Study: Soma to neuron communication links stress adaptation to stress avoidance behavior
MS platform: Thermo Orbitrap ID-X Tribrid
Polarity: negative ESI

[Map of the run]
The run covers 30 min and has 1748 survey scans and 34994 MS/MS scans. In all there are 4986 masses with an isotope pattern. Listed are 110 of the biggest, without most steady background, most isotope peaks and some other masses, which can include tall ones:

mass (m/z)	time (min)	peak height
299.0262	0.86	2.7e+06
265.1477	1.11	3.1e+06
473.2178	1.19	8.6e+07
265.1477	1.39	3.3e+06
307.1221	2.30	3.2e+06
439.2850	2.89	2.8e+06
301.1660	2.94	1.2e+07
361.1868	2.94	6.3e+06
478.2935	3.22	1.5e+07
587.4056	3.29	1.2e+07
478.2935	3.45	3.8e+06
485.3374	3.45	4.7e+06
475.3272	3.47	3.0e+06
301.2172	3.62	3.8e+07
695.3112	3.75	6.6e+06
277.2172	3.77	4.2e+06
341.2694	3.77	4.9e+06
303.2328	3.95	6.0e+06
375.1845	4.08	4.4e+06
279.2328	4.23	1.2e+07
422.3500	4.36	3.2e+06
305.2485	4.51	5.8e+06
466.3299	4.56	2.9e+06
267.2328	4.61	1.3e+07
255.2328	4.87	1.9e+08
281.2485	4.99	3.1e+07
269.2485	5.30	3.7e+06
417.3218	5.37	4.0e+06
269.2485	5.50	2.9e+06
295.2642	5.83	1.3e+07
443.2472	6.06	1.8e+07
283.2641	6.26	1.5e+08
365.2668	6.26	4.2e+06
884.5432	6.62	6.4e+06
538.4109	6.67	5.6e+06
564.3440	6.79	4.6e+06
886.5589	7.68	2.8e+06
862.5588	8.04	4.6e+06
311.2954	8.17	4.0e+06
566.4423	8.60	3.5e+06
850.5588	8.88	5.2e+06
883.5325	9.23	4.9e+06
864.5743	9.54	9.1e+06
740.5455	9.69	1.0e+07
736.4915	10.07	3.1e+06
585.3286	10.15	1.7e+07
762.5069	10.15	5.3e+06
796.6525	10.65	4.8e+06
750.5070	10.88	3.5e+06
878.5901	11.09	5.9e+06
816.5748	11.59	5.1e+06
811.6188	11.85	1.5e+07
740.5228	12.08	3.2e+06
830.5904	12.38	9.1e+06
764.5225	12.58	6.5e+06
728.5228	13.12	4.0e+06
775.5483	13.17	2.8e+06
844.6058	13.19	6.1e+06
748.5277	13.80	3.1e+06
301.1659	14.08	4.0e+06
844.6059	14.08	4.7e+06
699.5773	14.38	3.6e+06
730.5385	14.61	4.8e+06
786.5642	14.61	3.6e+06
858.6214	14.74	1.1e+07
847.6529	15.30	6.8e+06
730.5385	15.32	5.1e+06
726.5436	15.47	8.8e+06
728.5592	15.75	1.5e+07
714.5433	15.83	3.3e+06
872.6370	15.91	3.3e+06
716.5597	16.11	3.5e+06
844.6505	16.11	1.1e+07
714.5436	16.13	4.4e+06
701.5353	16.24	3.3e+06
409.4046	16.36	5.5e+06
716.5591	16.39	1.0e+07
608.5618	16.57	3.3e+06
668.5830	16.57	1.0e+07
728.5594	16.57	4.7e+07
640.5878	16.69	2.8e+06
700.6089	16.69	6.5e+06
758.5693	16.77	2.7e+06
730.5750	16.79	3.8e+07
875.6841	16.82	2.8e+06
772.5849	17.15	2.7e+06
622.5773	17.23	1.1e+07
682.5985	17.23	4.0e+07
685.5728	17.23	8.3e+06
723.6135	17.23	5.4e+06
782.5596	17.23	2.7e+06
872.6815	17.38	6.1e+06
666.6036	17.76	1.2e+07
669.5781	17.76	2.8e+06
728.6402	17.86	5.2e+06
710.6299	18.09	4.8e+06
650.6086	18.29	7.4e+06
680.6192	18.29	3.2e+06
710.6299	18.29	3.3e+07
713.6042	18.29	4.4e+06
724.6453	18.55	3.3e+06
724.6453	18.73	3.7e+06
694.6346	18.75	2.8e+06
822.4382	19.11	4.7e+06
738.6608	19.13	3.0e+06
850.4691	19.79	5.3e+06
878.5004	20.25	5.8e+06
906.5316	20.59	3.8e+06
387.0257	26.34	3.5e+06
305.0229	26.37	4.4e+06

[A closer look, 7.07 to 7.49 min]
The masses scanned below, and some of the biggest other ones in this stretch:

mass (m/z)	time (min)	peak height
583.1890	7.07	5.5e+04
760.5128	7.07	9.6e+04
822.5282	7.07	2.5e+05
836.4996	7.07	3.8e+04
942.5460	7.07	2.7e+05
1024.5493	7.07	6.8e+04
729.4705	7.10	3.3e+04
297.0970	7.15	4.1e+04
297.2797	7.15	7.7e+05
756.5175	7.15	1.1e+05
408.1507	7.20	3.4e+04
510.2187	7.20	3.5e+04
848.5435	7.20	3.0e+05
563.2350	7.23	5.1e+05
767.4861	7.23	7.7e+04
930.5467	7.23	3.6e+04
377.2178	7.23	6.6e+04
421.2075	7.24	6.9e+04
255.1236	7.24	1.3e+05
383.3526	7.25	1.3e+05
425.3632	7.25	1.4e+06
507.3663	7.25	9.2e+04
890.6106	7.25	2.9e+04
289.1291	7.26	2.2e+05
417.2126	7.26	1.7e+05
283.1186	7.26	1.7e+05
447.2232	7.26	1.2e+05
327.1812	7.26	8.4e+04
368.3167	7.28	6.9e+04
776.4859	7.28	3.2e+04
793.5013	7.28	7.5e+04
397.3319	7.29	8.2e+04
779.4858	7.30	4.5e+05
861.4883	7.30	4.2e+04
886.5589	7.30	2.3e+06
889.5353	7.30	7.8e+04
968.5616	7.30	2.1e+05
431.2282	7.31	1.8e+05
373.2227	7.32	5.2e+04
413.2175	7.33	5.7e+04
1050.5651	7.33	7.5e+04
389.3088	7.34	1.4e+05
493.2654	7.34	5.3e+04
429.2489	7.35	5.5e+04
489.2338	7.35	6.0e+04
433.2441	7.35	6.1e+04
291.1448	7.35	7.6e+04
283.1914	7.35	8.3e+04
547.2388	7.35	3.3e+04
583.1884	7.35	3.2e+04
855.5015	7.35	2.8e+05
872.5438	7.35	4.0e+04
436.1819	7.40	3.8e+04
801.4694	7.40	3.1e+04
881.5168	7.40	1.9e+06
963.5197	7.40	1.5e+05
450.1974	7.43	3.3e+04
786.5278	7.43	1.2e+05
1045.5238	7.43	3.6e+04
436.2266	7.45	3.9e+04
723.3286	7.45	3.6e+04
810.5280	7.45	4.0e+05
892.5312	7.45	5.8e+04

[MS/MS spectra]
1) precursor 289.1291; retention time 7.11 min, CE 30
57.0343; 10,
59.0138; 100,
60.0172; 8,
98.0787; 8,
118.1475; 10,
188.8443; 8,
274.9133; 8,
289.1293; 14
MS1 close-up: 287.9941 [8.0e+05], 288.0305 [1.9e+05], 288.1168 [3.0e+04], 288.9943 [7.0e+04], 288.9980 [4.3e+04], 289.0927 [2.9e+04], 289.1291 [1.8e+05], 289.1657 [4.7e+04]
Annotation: Ion formula C13H21O7-; adduct and structure open. A better scan would help confirm this. The spectrum may be mixed.
Peak assignments: 57.0343 C3H5O- | 59.0138 C2H3O2- | 289.1293 precursor

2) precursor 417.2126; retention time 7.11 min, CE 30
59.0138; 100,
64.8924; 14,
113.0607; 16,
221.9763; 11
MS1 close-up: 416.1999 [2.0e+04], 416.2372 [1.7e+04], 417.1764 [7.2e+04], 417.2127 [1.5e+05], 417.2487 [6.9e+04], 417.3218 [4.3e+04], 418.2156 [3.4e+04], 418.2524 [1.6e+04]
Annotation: Ion formula C20H33O9-; adduct and structure open. A better scan would help confirm this. The spectrum may be mixed.
Peak assignments: 59.0138 C2H3O2- | 113.0607 C6H9O2-

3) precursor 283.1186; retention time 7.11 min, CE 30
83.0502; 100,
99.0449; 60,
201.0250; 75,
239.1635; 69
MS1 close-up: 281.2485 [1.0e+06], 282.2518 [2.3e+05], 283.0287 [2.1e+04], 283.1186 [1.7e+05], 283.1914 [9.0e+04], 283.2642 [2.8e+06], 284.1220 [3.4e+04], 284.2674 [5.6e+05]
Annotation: Best ion formula, uncertain: C14H19O6-. A better scan would help confirm this. The spectrum may be mixed.
Peak assignments: 83.0502 C5H7O- | 99.0449 C5H7O2-

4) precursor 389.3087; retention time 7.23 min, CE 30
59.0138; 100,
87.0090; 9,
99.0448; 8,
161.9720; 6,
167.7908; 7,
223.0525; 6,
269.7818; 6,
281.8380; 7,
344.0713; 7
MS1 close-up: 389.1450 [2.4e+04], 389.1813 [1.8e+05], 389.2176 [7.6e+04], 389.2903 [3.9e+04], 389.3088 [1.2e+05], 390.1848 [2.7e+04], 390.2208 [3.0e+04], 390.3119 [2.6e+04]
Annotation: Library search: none. Formula candidates: C22H45O3S-, score 0.52. If right, neutral C22H46O3S, [M-H]-. Assuming C22H45O3S-: fragments: 99.0448 C5H7O2-, 87.0090 C3H3O3-, 59.0138 C2H3O2-. The spectrum may be mixed.

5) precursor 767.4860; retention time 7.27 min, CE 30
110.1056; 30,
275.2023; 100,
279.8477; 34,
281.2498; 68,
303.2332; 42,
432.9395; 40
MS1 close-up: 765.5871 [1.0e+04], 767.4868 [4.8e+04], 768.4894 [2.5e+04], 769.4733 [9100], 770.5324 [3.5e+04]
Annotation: Ion C42H72O10P-, likely [M-H]- of C42H73O10P; structure open.

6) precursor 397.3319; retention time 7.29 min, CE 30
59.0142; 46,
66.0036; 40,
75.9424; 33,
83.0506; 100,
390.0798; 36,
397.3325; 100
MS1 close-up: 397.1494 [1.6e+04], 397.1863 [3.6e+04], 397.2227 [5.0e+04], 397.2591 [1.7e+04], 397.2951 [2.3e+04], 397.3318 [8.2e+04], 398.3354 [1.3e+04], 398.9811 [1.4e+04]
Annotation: Ion formula C24H45O4-; adduct and structure open.
Peak assignments: 59.0142 C2H3O2- | 83.0506 C5H7O- | 397.3325 precursor

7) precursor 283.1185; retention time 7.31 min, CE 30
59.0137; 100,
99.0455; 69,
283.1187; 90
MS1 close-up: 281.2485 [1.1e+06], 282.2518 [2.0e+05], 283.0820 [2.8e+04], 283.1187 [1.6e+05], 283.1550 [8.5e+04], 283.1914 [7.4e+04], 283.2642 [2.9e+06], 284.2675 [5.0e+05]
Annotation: Best ion formula, uncertain: C14H19O6-. The spectrum may be mixed.
Peak assignments: 59.0137 C2H3O2- | 99.0455 C5H7O2- | 283.1187 precursor

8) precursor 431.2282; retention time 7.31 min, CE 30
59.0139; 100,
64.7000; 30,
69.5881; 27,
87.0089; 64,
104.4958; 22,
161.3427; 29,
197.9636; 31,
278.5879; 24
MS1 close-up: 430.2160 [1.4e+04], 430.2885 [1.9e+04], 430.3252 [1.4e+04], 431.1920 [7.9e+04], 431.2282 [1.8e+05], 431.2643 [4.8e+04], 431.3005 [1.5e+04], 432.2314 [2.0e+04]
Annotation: Ion formula C21H35O9-; adduct and structure open. A better scan would help confirm this. Some main peaks are unassigned, so the spectrum may be mixed.

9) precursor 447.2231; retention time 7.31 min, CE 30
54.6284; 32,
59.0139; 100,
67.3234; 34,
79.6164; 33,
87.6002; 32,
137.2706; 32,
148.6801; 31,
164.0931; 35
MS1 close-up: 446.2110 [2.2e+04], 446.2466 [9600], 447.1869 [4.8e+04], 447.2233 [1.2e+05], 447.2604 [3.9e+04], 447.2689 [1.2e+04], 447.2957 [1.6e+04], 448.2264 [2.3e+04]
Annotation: Ion formula C21H35O10-; adduct and structure open. A better scan would help confirm this. Some main peaks are unassigned, so the spectrum may be mixed.

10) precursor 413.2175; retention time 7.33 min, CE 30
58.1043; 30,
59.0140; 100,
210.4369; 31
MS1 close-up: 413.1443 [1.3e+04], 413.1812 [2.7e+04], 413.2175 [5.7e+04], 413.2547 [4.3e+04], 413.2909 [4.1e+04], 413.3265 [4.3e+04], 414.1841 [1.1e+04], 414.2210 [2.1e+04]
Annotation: Best ion formula, uncertain: C21H33O8-. A better scan would help confirm this. The spectrum may be mixed.
Peak assignments: 59.0140 C2H3O2-

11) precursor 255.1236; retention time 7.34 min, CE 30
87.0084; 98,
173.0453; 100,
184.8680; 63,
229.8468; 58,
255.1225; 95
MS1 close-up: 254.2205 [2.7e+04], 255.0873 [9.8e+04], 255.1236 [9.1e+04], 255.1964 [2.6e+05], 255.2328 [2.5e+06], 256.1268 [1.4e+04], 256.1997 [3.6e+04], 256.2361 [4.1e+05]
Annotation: Best ion formula, uncertain: C13H19O5-. The spectrum may be mixed.
Peak assignments: 87.0084 C3H3O3- | 173.0453 C7H9O5- (loss of C6H10) | 255.1225 precursor

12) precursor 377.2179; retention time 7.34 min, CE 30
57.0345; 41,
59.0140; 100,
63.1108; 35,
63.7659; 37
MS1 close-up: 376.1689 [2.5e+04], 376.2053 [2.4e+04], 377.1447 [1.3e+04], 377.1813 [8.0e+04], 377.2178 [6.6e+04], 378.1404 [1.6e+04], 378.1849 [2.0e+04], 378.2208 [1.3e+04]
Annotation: Best ion formula, uncertain: C18H33O8-. A better scan would help confirm this. The spectrum may be mixed.
Peak assignments: 57.0345 C3H5O- | 59.0140 C2H3O2-

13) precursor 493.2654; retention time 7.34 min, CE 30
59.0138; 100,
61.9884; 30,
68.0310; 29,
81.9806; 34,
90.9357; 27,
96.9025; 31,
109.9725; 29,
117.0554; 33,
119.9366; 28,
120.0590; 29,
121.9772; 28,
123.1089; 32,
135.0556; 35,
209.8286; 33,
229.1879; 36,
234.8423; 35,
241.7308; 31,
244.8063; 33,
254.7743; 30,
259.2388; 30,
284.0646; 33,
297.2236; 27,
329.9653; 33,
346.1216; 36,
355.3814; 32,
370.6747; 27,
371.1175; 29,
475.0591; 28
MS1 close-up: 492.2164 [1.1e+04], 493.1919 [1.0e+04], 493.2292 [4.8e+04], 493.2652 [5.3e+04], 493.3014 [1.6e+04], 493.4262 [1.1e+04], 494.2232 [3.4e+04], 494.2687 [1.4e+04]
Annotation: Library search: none. No formula scored well. The spectrum may be mixed.

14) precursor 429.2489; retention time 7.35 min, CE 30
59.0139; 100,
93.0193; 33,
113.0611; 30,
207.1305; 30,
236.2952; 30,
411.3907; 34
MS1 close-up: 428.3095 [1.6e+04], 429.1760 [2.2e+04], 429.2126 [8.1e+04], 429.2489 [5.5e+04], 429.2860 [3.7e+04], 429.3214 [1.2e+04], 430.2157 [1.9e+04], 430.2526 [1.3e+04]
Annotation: Best ion formula, uncertain: C22H37O8-. The spectrum may be mixed.
Peak assignments: 59.0139 C2H3O2- | 93.0193 C2H5O4- | 113.0611 C6H9O2-

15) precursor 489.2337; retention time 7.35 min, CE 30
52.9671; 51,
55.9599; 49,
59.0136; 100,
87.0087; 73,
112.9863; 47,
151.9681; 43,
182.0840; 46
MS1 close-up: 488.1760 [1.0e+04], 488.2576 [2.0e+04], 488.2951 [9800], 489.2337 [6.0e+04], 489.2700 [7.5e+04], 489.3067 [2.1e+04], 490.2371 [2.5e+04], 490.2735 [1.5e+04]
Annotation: Best ion formula, uncertain: C23H37O11-. A better scan would help confirm this. Some main peaks are unassigned, so the spectrum may be mixed. The spectrum may be mixed.

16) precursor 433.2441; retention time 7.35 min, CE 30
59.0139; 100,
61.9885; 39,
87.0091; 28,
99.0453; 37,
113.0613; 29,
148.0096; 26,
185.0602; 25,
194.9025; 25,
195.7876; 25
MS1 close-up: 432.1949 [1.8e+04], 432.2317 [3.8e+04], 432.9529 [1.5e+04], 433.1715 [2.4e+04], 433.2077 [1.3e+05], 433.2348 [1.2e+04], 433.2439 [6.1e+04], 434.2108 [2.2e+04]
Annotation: Best ion formula, uncertain: C21H37O9-. A better scan would help confirm this. The spectrum may be mixed.
Peak assignments: 59.0139 C2H3O2- | 87.0091 C3H3O3- | 99.0453 C5H7O2- | 113.0613 C6H9O2- | 185.0602 C12H9O2-

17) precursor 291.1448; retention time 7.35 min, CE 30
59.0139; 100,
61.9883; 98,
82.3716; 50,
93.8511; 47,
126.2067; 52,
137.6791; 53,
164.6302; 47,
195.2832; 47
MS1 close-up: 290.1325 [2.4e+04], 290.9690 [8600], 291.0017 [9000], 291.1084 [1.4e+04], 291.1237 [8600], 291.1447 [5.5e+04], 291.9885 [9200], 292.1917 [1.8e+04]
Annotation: Ion formula C13H23O7-; adduct and structure open. This ion alone may not settle the call. Some main peaks are unassigned, so the spectrum may be mixed.

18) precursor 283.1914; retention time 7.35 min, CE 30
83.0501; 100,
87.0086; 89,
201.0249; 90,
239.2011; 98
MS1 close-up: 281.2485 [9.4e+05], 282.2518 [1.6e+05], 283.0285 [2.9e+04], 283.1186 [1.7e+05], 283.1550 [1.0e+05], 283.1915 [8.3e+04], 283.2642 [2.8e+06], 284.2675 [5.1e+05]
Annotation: Ion C16H27O4-, likely [M-H]- of C16H28O4; structure open. The spectrum may be mixed.
Peak assignments: 83.0501 C5H7O- | 87.0086 C3H3O3- | 239.2011 C15H27O2- (loss of CO2)

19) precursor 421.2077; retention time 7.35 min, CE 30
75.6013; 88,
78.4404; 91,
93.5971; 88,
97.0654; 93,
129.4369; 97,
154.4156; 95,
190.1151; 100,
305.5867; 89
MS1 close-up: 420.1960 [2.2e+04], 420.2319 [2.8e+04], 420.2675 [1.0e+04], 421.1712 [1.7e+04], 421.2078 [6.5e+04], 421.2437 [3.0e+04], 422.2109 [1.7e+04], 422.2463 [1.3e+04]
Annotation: Best ion formula, uncertain: C19H33O10-. A better scan would help confirm this. Some main peaks are unassigned, so the spectrum may be mixed.

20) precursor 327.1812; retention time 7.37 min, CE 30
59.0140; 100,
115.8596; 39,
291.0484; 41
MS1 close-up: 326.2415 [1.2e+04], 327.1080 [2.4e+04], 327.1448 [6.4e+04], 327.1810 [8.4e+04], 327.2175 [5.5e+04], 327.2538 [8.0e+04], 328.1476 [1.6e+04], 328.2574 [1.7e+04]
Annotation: Best ion formula, uncertain: C17H27O6-. A better scan would help confirm this. The spectrum may be mixed.
Peak assignments: 59.0140 C2H3O2-

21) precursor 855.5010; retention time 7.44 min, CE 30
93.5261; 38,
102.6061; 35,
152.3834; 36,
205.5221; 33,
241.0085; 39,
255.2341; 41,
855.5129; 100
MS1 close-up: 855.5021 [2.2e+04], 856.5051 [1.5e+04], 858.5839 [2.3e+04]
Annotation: Ion formula C45H76O13P-; adduct and structure open. A better scan would help confirm this. Some main peaks are unassigned, so the spectrum may be mixed.

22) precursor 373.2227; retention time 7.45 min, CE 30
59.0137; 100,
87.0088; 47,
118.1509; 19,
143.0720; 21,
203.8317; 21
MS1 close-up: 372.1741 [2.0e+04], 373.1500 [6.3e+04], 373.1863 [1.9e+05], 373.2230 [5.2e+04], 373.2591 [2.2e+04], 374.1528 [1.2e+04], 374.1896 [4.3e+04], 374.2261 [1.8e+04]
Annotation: Ion formula C19H33O7-; adduct and structure open.
Peak assignments: 59.0137 C2H3O2- | 87.0088 C3H3O3- | 143.0720 C7H11O3-

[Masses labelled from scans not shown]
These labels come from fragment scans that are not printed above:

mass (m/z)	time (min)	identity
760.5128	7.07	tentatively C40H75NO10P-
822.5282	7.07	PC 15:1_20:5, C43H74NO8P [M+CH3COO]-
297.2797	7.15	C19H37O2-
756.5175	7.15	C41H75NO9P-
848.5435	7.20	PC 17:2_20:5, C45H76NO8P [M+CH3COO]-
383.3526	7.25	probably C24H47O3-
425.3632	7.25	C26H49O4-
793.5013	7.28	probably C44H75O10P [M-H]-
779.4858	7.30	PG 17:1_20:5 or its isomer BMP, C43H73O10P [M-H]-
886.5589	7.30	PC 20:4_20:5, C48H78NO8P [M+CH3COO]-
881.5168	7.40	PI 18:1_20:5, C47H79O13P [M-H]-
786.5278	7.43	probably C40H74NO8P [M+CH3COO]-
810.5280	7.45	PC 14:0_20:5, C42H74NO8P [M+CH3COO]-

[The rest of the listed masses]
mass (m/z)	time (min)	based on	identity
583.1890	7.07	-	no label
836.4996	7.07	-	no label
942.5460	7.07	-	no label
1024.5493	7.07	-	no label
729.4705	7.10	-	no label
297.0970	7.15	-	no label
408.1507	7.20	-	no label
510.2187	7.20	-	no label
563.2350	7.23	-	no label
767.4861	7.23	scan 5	probably C42H73O10P [M-H]-
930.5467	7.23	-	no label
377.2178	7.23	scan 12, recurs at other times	tentatively C18H33O8- (the spectrum may be mixed) (perhaps background, or a peak's tail)
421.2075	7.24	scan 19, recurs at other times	tentatively C19H33O10- (the spectrum may be mixed) (perhaps background, or a peak's tail)
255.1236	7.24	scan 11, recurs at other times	tentatively C13H19O5- (the spectrum may be mixed) (perhaps background, or a peak's tail)
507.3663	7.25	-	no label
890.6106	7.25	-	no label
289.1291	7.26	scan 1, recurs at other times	probably C13H21O7- (the spectrum may be mixed) (perhaps background, or a peak's tail)
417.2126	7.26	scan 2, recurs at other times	probably C20H33O9- (the spectrum may be mixed) (perhaps background, or a peak's tail)
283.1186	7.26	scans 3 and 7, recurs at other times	tentatively C14H19O6- (the spectrum may be mixed) (perhaps background, or a peak's tail)
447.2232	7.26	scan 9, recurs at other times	probably C21H35O10- (the spectrum may be mixed) (perhaps background, or a peak's tail)
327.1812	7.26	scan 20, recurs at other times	tentatively C17H27O6- (the spectrum may be mixed) (perhaps background, or a peak's tail)
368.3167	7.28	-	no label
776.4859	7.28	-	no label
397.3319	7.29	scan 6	C24H45O4-
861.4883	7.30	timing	probably [M-H+CH3COONa]- of the molecule that gives 779.4858 (PG 17:1_20:5 or its isomer BMP)
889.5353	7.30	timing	probably [M+NO3]- of the molecule that gives 886.5589 (PC 20:4_20:5)
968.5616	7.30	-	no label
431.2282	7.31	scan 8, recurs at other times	probably C21H35O9- (the spectrum may be mixed) (perhaps background, or a peak's tail)
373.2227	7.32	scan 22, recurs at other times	C19H33O7- (perhaps background, or a peak's tail)
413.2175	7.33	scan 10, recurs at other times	tentatively C21H33O8- (the spectrum may be mixed) (perhaps background, or a peak's tail)
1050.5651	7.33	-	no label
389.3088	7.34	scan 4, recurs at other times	no label (perhaps background, or a peak's tail)
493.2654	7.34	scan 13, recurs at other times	no label (perhaps background, or a peak's tail)
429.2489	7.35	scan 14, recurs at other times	tentatively C22H37O8- (the spectrum may be mixed) (perhaps background, or a peak's tail)
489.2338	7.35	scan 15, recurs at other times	tentatively C23H37O11- (the spectrum may be mixed) (perhaps background, or a peak's tail)
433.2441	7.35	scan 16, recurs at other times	tentatively C21H37O9- (the spectrum may be mixed) (perhaps background, or a peak's tail)
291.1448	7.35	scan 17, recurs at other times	probably C13H23O7- (the spectrum may be mixed) (perhaps background, or a peak's tail)
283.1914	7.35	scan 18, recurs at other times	probably C16H28O4 [M-H]- (the spectrum may be mixed) (perhaps background, or a peak's tail)
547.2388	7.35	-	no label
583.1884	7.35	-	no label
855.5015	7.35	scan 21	probably C45H76O13P- (the spectrum may be mixed)
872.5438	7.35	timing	probably [M+HCOO]- of the molecule that gives 886.5589 (PC 20:4_20:5)
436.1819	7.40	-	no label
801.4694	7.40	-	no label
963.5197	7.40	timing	probably [M-H+CH3COONa]- of the molecule that gives 881.5168 (PI 18:1_20:5)
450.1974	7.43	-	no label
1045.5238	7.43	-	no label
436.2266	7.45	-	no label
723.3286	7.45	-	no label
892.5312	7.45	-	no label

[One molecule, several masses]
- At 7.30 min, 3 masses probably come from one molecule, PC 20:4_20:5 (C48H78NO8P): 886.5589 [M+CH3COO]-, 872.5438 [M+HCOO]- and 889.5353 [M+NO3]-.
- At 7.30 min, 2 masses probably come from one molecule, PG 17:1_20:5 or its isomer BMP (C43H73O10P): 779.4858 [M-H]- and 861.4883 [M-H+CH3COONa]-.
- At 7.40 min, 2 masses probably come from one molecule, PI 18:1_20:5 (C47H79O13P): 881.5168 [M-H]- and 963.5197 [M-H+CH3COONa]-.